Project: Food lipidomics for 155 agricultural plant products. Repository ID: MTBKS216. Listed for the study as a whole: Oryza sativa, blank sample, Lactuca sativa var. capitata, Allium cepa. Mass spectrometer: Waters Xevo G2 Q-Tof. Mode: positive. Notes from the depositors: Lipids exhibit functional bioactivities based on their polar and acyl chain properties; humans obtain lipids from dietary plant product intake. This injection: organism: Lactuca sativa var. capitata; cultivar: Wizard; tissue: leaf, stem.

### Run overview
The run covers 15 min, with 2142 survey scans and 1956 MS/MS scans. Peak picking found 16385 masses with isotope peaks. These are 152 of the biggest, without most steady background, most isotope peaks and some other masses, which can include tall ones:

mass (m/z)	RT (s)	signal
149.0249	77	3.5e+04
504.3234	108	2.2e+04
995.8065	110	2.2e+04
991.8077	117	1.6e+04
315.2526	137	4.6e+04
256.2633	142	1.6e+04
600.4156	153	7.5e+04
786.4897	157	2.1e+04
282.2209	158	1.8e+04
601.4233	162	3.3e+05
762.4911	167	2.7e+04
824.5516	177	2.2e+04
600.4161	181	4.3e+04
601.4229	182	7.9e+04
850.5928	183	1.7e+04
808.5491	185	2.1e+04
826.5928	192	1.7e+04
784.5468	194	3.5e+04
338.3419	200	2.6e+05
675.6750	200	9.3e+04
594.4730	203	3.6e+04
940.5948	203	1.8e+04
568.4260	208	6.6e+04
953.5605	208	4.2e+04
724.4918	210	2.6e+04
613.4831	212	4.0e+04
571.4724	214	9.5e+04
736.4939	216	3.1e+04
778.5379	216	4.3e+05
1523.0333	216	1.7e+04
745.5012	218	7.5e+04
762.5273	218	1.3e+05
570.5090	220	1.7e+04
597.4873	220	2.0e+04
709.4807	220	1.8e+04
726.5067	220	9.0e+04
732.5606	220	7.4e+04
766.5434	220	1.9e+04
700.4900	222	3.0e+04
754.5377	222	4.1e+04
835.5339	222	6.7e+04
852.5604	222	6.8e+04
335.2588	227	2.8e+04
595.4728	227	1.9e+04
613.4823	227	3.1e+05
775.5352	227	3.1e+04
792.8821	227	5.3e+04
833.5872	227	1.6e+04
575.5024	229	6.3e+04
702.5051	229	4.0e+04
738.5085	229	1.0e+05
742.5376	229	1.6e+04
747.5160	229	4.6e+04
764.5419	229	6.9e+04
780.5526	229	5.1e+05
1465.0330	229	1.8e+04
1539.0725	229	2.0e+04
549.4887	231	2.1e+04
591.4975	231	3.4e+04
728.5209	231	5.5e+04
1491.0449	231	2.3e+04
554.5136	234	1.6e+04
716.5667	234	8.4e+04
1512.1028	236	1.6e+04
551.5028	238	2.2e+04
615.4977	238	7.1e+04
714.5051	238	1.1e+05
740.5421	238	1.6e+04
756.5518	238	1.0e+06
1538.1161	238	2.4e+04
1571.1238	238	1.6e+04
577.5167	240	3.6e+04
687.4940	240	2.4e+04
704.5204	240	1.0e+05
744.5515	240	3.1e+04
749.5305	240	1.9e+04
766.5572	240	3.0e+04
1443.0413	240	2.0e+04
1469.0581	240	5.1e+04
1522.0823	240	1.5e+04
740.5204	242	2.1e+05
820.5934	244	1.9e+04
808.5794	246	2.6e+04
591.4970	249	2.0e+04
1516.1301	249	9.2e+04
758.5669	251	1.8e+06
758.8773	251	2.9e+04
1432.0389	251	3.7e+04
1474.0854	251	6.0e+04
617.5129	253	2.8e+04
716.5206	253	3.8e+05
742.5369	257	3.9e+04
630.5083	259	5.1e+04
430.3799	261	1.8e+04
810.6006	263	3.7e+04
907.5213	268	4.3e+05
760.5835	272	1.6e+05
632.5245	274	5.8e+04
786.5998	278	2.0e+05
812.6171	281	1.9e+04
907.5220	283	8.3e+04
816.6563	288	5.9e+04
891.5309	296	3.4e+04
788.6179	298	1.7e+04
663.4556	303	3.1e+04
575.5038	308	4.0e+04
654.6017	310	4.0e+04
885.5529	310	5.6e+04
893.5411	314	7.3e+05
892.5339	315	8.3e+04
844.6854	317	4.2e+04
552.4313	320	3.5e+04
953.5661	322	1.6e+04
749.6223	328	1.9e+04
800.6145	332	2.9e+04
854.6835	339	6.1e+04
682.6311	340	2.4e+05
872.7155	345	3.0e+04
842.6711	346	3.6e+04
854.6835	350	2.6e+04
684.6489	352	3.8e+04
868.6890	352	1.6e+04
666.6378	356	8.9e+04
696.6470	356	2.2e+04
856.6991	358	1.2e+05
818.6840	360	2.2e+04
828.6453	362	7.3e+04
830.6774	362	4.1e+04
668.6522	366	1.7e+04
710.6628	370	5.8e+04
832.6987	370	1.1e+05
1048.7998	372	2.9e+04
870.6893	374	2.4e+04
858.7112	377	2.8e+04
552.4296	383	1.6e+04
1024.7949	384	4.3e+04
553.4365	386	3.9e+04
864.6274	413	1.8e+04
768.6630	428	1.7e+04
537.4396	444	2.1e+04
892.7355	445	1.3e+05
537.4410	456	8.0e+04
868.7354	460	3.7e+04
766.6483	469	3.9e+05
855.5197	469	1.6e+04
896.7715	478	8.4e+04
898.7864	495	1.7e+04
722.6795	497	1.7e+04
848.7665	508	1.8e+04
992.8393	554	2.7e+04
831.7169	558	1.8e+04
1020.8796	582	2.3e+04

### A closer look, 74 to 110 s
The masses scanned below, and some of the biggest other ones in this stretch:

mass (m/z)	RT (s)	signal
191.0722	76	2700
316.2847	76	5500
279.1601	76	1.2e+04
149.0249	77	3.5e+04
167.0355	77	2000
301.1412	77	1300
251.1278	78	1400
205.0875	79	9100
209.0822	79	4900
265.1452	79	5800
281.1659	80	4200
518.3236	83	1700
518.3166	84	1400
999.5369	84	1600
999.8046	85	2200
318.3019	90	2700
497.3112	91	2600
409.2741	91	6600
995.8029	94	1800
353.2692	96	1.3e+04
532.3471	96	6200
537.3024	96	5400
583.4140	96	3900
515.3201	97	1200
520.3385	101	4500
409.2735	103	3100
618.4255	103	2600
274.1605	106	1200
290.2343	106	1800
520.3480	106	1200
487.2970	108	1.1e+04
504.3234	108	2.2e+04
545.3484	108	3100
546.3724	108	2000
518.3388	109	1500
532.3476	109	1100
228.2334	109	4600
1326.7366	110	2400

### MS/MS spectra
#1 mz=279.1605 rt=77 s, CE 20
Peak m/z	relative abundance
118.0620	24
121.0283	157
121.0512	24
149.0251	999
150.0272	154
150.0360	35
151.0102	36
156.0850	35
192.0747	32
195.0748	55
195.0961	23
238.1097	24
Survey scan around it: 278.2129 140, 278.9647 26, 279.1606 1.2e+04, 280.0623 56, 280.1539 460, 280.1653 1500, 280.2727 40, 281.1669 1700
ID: C16H23O4+; most likely C16H22O4 as [M+H]+. No structure assigned. Class: Benzene and substituted derivatives. This scan alone may not settle the call.

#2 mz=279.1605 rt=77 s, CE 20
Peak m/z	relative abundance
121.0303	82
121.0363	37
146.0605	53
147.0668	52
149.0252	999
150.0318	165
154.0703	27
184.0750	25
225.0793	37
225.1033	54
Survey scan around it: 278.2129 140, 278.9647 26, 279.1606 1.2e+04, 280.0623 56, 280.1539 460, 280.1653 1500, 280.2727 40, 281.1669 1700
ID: Fragment formulas: 149.0252 C8H5O3+, 121.0303 C7H5O2+. Best ion formula, uncertain: C16H23O4+. Class: Benzene and substituted derivatives.
Candidates for C16H22O4 [M+H]+, with the chance of each:
Dibutyl phthalate, CCCCOC(=O)c1ccccc1C(=O)OCCCC: 0.27
Diisobutyl phthalate, CC(C)COC(=O)c1ccccc1C(=O)OCC(C)C: 0.06
something else: 0.67

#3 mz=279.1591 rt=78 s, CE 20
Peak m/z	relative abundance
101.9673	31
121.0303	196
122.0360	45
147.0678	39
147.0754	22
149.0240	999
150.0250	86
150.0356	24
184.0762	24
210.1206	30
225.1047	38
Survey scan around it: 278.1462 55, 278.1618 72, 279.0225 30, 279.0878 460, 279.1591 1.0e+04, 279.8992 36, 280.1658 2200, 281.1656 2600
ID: C16H23O4+; most likely C16H22O4 as [M+H]+. No structure assigned. Class: Benzene and substituted derivatives. This scan alone may not settle the call.
Candidates for C16H22O4 [M+H]+, with the chance of each:
Dibutyl phthalate, CCCCOC(=O)c1ccccc1C(=O)OCCCC: 0.32
Diisobutyl phthalate, CC(C)COC(=O)c1ccccc1C(=O)OCC(C)C: 0.08
Octyl hydrogen phthalate, CCCCCCCCOC(=O)c1ccccc1C(=O)O: 0.04
Butyl isobutyl phthalate, CCCCOC(=O)c1ccccc1C(=O)OCC(C)C: 0.03
something else: 0.53

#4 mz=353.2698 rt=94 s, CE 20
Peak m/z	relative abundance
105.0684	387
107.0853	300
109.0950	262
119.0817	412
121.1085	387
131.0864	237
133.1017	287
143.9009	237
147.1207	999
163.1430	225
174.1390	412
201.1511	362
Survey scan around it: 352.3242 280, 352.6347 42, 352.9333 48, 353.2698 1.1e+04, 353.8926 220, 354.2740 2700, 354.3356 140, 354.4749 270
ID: Best ion formula, uncertain: C21H37O4+. This scan alone may not settle the call. Some main peaks are unassigned, so the spectrum may be mixed.

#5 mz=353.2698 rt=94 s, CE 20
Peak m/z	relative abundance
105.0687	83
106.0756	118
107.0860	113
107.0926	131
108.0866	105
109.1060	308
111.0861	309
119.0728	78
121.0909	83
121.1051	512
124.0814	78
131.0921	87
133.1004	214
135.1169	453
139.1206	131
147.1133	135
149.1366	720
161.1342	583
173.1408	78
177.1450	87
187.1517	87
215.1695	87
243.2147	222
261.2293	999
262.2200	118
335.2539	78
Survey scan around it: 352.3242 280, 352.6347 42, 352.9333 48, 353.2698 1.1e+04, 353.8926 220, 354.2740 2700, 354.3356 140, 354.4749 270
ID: Peaks explained: 161.1342 C12H17+, 135.1169 C10H15+, 133.1004 C10H13+, 107.0860 C8H11+, 105.0687 C8H9+. Best ion formula, uncertain: C21H37O4+. Some main peaks are unassigned, so the spectrum may be mixed.

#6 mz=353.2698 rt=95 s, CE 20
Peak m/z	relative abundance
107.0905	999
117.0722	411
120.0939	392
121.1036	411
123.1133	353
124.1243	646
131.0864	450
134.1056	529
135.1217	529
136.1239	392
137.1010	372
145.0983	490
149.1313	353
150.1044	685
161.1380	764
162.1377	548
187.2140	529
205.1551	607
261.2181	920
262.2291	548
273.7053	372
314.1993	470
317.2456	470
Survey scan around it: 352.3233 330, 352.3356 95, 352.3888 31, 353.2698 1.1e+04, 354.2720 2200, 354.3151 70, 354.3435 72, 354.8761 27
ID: Ion formula C21H37O4+; adduct and structure open. This scan alone may not settle the call. Some main peaks are unassigned, so the spectrum may be mixed.

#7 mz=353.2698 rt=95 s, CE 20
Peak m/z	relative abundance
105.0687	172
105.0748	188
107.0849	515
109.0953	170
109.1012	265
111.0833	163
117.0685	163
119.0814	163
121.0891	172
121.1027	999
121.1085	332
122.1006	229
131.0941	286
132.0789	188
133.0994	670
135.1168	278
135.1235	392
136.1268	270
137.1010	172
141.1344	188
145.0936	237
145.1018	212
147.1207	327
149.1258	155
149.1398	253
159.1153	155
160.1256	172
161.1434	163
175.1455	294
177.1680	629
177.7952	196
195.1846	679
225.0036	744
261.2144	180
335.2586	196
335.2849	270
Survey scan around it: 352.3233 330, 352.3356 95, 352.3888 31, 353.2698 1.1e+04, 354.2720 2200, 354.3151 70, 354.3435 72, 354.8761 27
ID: Precursor loses H2O to 335.2586. Ion formula C21H37O4+; adduct and structure open. This scan alone may not settle the call. Some main peaks are unassigned, so the spectrum may be mixed.

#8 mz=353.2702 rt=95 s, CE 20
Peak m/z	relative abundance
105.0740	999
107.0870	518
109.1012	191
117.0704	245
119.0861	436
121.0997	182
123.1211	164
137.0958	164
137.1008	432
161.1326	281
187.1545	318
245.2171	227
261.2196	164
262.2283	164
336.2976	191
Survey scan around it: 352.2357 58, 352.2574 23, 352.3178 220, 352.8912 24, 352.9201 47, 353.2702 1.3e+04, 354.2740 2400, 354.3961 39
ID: C21H37O4+; most likely C21H36O4 as [M+H]+. No structure assigned. This scan alone may not settle the call.

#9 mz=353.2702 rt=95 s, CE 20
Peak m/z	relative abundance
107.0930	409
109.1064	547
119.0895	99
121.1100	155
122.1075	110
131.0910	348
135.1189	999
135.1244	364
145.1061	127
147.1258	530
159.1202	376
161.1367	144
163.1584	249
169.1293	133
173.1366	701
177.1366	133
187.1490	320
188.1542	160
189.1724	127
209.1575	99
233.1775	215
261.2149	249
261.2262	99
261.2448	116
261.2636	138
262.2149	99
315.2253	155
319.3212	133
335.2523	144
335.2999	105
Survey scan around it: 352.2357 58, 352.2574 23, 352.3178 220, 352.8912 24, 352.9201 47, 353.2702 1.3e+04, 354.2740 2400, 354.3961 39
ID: Best ion formula, uncertain: C21H37O4+. The call may need more than this one scan. Some main peaks are unassigned, so the spectrum may be mixed.

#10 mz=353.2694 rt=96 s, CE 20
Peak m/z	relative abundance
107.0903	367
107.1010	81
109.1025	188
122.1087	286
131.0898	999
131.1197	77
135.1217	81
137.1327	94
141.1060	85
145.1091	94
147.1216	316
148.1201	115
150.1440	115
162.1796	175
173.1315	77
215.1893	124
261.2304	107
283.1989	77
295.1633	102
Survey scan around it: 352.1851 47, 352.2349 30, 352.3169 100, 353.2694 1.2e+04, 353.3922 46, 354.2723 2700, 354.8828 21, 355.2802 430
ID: Ion formula C21H37O4+; adduct and structure open. This scan alone may not settle the call. Some main peaks are unassigned, so the spectrum may be mixed.

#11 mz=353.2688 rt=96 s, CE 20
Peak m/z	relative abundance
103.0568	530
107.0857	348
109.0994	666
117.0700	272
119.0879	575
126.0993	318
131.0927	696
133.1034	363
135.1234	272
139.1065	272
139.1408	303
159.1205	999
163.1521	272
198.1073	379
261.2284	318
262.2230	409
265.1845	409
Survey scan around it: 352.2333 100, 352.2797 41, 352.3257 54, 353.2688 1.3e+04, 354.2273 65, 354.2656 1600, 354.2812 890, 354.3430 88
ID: Ion formula C21H37O4+; adduct and structure open. This scan alone may not settle the call. Some main peaks are unassigned, so the spectrum may be mixed.

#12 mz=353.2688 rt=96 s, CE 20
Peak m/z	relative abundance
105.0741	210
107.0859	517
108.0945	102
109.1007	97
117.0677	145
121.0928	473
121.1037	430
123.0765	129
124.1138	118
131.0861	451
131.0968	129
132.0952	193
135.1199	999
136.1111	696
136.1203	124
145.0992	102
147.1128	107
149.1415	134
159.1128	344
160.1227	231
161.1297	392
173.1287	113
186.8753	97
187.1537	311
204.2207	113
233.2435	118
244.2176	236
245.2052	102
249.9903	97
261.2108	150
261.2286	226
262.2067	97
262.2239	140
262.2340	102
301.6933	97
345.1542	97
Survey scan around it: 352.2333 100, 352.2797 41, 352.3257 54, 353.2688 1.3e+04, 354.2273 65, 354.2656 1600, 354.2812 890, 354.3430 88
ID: Ion formula C21H37O4+; adduct and structure open. This scan alone may not settle the call. Some main peaks are unassigned, so the spectrum may be mixed.

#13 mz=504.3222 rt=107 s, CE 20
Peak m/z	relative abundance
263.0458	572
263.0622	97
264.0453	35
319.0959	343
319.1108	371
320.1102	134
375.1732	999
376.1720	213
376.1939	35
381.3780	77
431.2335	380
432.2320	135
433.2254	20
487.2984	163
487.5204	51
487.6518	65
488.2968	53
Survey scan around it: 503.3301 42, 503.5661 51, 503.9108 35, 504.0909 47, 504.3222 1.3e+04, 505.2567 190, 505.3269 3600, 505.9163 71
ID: Precursor loses NH3 to 487.2984. Fragment formulas: 487.2984 C29H44O4P+, 432.2320 C24H35NO4P+, 431.2335 C25H36O4P+, 375.1732 C21H28O4P+, 319.1108 C17H20O4P+, 263.0458 C13H12O4P+. Best ion formula, uncertain: C29H47NO4P+.
Candidates for C29H43O4P [M+NH4]+, with the chance of each:
CC(C)(C)c1cc2c(c(C(C)(C)C)c1)OP(=O)(O)Oc1c(cc(C(C)(C)C)cc1C(C)(C)C)C2: 0.45
something else: 0.55

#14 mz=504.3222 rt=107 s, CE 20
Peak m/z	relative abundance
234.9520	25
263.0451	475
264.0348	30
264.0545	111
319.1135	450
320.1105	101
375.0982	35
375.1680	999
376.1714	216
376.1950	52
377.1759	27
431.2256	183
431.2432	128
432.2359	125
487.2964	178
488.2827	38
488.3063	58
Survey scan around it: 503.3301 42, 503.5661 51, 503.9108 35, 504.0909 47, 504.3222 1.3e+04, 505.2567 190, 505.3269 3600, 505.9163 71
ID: Precursor loses NH3 to 487.2964. C29H47NO4P+; most likely C29H43O4P as [M+NH4]+. No structure assigned. Another ion of the same compound would help confirm this.

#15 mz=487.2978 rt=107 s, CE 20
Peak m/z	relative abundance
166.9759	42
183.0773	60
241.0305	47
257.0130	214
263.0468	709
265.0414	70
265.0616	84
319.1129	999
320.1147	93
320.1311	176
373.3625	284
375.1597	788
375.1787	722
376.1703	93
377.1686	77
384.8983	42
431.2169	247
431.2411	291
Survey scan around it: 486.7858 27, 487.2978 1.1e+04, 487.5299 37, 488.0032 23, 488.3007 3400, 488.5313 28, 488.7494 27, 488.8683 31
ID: Elutes with scan 14, and the two masses fit one molecule, C29H43O4P, as [M+NH4]+ there and [M+H]+ here. That would make the ion C29H44O4P+.

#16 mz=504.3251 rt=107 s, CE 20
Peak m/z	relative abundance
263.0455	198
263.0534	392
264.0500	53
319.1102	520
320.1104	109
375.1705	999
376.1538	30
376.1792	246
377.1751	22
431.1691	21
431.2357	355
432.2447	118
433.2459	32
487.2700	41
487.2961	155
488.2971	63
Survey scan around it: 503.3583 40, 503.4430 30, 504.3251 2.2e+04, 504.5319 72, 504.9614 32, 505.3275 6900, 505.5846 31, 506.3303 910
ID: Precursor loses NH3 to 487.2961. Peaks explained: 487.2961 C29H44O4P+, 431.2357 C25H36O4P+, 375.1705 C21H28O4P+, 319.1102 C17H20O4P+, 263.0455 C13H12O4P+. [M+NH4]+ of C29H43O4P; best candidate, uncertain: CC(C)(C)c1cc2c(c(C(C)(C)C)c1)OP(=O)(O)Oc1c(cc(C(C)(C)C)cc1C(C)(C)C)C2.
Candidates for C29H43O4P [M+NH4]+, with the chance of each:
CC(C)(C)c1cc2c(c(C(C)(C)C)c1)OP(=O)(O)Oc1c(cc(C(C)(C)C)cc1C(C)(C)C)C2: 0.59
something else: 0.41

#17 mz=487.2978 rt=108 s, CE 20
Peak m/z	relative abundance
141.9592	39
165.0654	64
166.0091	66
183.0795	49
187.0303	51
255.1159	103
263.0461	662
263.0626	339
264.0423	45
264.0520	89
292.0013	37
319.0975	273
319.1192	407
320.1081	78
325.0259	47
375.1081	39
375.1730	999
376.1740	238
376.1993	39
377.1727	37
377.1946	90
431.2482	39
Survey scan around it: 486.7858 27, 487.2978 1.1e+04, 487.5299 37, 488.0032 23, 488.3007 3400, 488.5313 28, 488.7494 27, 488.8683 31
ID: Appears at about the same time as scan 16, and the two masses fit one molecule, C29H43O4P, as [M+NH4]+ there and [M+H]+ here. [M+H]+ of C29H43O4P; best candidate, uncertain: CC(C)(C)c1cc2c(c(C(C)(C)C)c1)OP(=O)(O)Oc1c(cc(C(C)(C)C)cc1C(C)(C)C)C2. This scan alone may not settle the call.
Candidates for C29H43O4P [M+H]+, with the chance of each:
CC(C)(C)c1cc2c(c(C(C)(C)C)c1)OP(=O)(O)Oc1c(cc(C(C)(C)C)cc1C(C)(C)C)C2: 0.53
something else: 0.47

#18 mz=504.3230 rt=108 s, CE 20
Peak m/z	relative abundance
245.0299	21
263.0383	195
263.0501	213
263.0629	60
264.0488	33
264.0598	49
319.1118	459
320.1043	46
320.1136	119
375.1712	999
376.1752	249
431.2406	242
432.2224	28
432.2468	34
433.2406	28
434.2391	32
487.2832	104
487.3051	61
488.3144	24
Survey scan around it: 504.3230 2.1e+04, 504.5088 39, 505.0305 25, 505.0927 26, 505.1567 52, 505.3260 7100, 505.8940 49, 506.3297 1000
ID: Assigned product ions: 375.1712 C21H28O4P+, 320.1043 C16H19NO4P+, 319.1118 C17H20O4P+. [M+NH4]+ of C29H43O4P; best candidate, uncertain: CC(C)(C)c1cc2c(c(C(C)(C)C)c1)OP(=O)(O)Oc1c(cc(C(C)(C)C)cc1C(C)(C)C)C2.
Candidates for C29H43O4P [M+NH4]+, with the chance of each:
CC(C)(C)c1cc2c(c(C(C)(C)C)c1)OP(=O)(O)Oc1c(cc(C(C)(C)C)cc1C(C)(C)C)C2: 0.59
something else: 0.41

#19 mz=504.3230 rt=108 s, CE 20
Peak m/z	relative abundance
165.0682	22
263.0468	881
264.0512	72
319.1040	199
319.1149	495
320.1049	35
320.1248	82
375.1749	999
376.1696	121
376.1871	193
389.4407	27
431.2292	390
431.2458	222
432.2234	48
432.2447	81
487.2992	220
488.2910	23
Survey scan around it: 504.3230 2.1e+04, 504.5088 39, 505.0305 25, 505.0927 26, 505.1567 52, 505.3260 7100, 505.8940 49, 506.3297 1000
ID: Precursor loses NH3 to 487.2992. C29H47NO4P+; most likely C29H43O4P as [M+NH4]+. No structure assigned. Another ion of the same compound would help confirm this.

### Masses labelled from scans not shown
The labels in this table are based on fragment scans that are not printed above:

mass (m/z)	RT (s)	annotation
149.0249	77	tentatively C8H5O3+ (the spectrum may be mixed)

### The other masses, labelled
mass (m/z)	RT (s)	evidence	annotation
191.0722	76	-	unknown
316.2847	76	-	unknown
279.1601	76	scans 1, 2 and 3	probably C16H22O4 [M+H]+
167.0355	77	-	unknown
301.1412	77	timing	probably [M+Na]+ of the molecule that gives 279.1601 (C16H22O4)
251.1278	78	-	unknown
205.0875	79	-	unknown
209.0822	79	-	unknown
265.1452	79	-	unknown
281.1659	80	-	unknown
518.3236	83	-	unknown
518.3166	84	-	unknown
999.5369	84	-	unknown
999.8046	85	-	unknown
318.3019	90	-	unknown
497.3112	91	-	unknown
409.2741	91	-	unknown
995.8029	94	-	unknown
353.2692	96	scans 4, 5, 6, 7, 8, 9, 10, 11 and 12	probably C21H36O4 [M+H]+
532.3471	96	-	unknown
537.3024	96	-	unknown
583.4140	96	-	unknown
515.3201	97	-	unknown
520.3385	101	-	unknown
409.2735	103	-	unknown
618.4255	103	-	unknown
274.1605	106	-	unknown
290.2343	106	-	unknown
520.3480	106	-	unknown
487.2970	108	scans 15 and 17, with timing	probably [M+H]+ of the molecule that gives 504.3234 (C29H43O4P), usually a lab contaminant
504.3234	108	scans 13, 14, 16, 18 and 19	tentatively CC(C)(C)c1cc2c(c(C(C)(C)C)c1)OP(=O)(O)Oc1c(cc(C(C)(C)C)cc1C(C)(C)C)C2, C29H43O4P [M+NH4]+, usually a lab contaminant
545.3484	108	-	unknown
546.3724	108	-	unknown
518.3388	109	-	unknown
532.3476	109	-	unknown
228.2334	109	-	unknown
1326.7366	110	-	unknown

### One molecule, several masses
- At 76 s, 2 masses probably come from one molecule, C16H22O4: 279.1601 [M+H]+ and 301.1412 [M+Na]+.
- At 108 s, 2 masses probably come from one molecule, tentatively CC(C)(C)c1cc2c(c(C(C)(C)C)c1)OP(=O)(O)Oc1c(cc(C(C)(C)C)cc1C(C)(C)C)C2 (C29H43O4P), usually a lab contaminant: 504.3234 [M+NH4]+ and 487.2970 [M+H]+.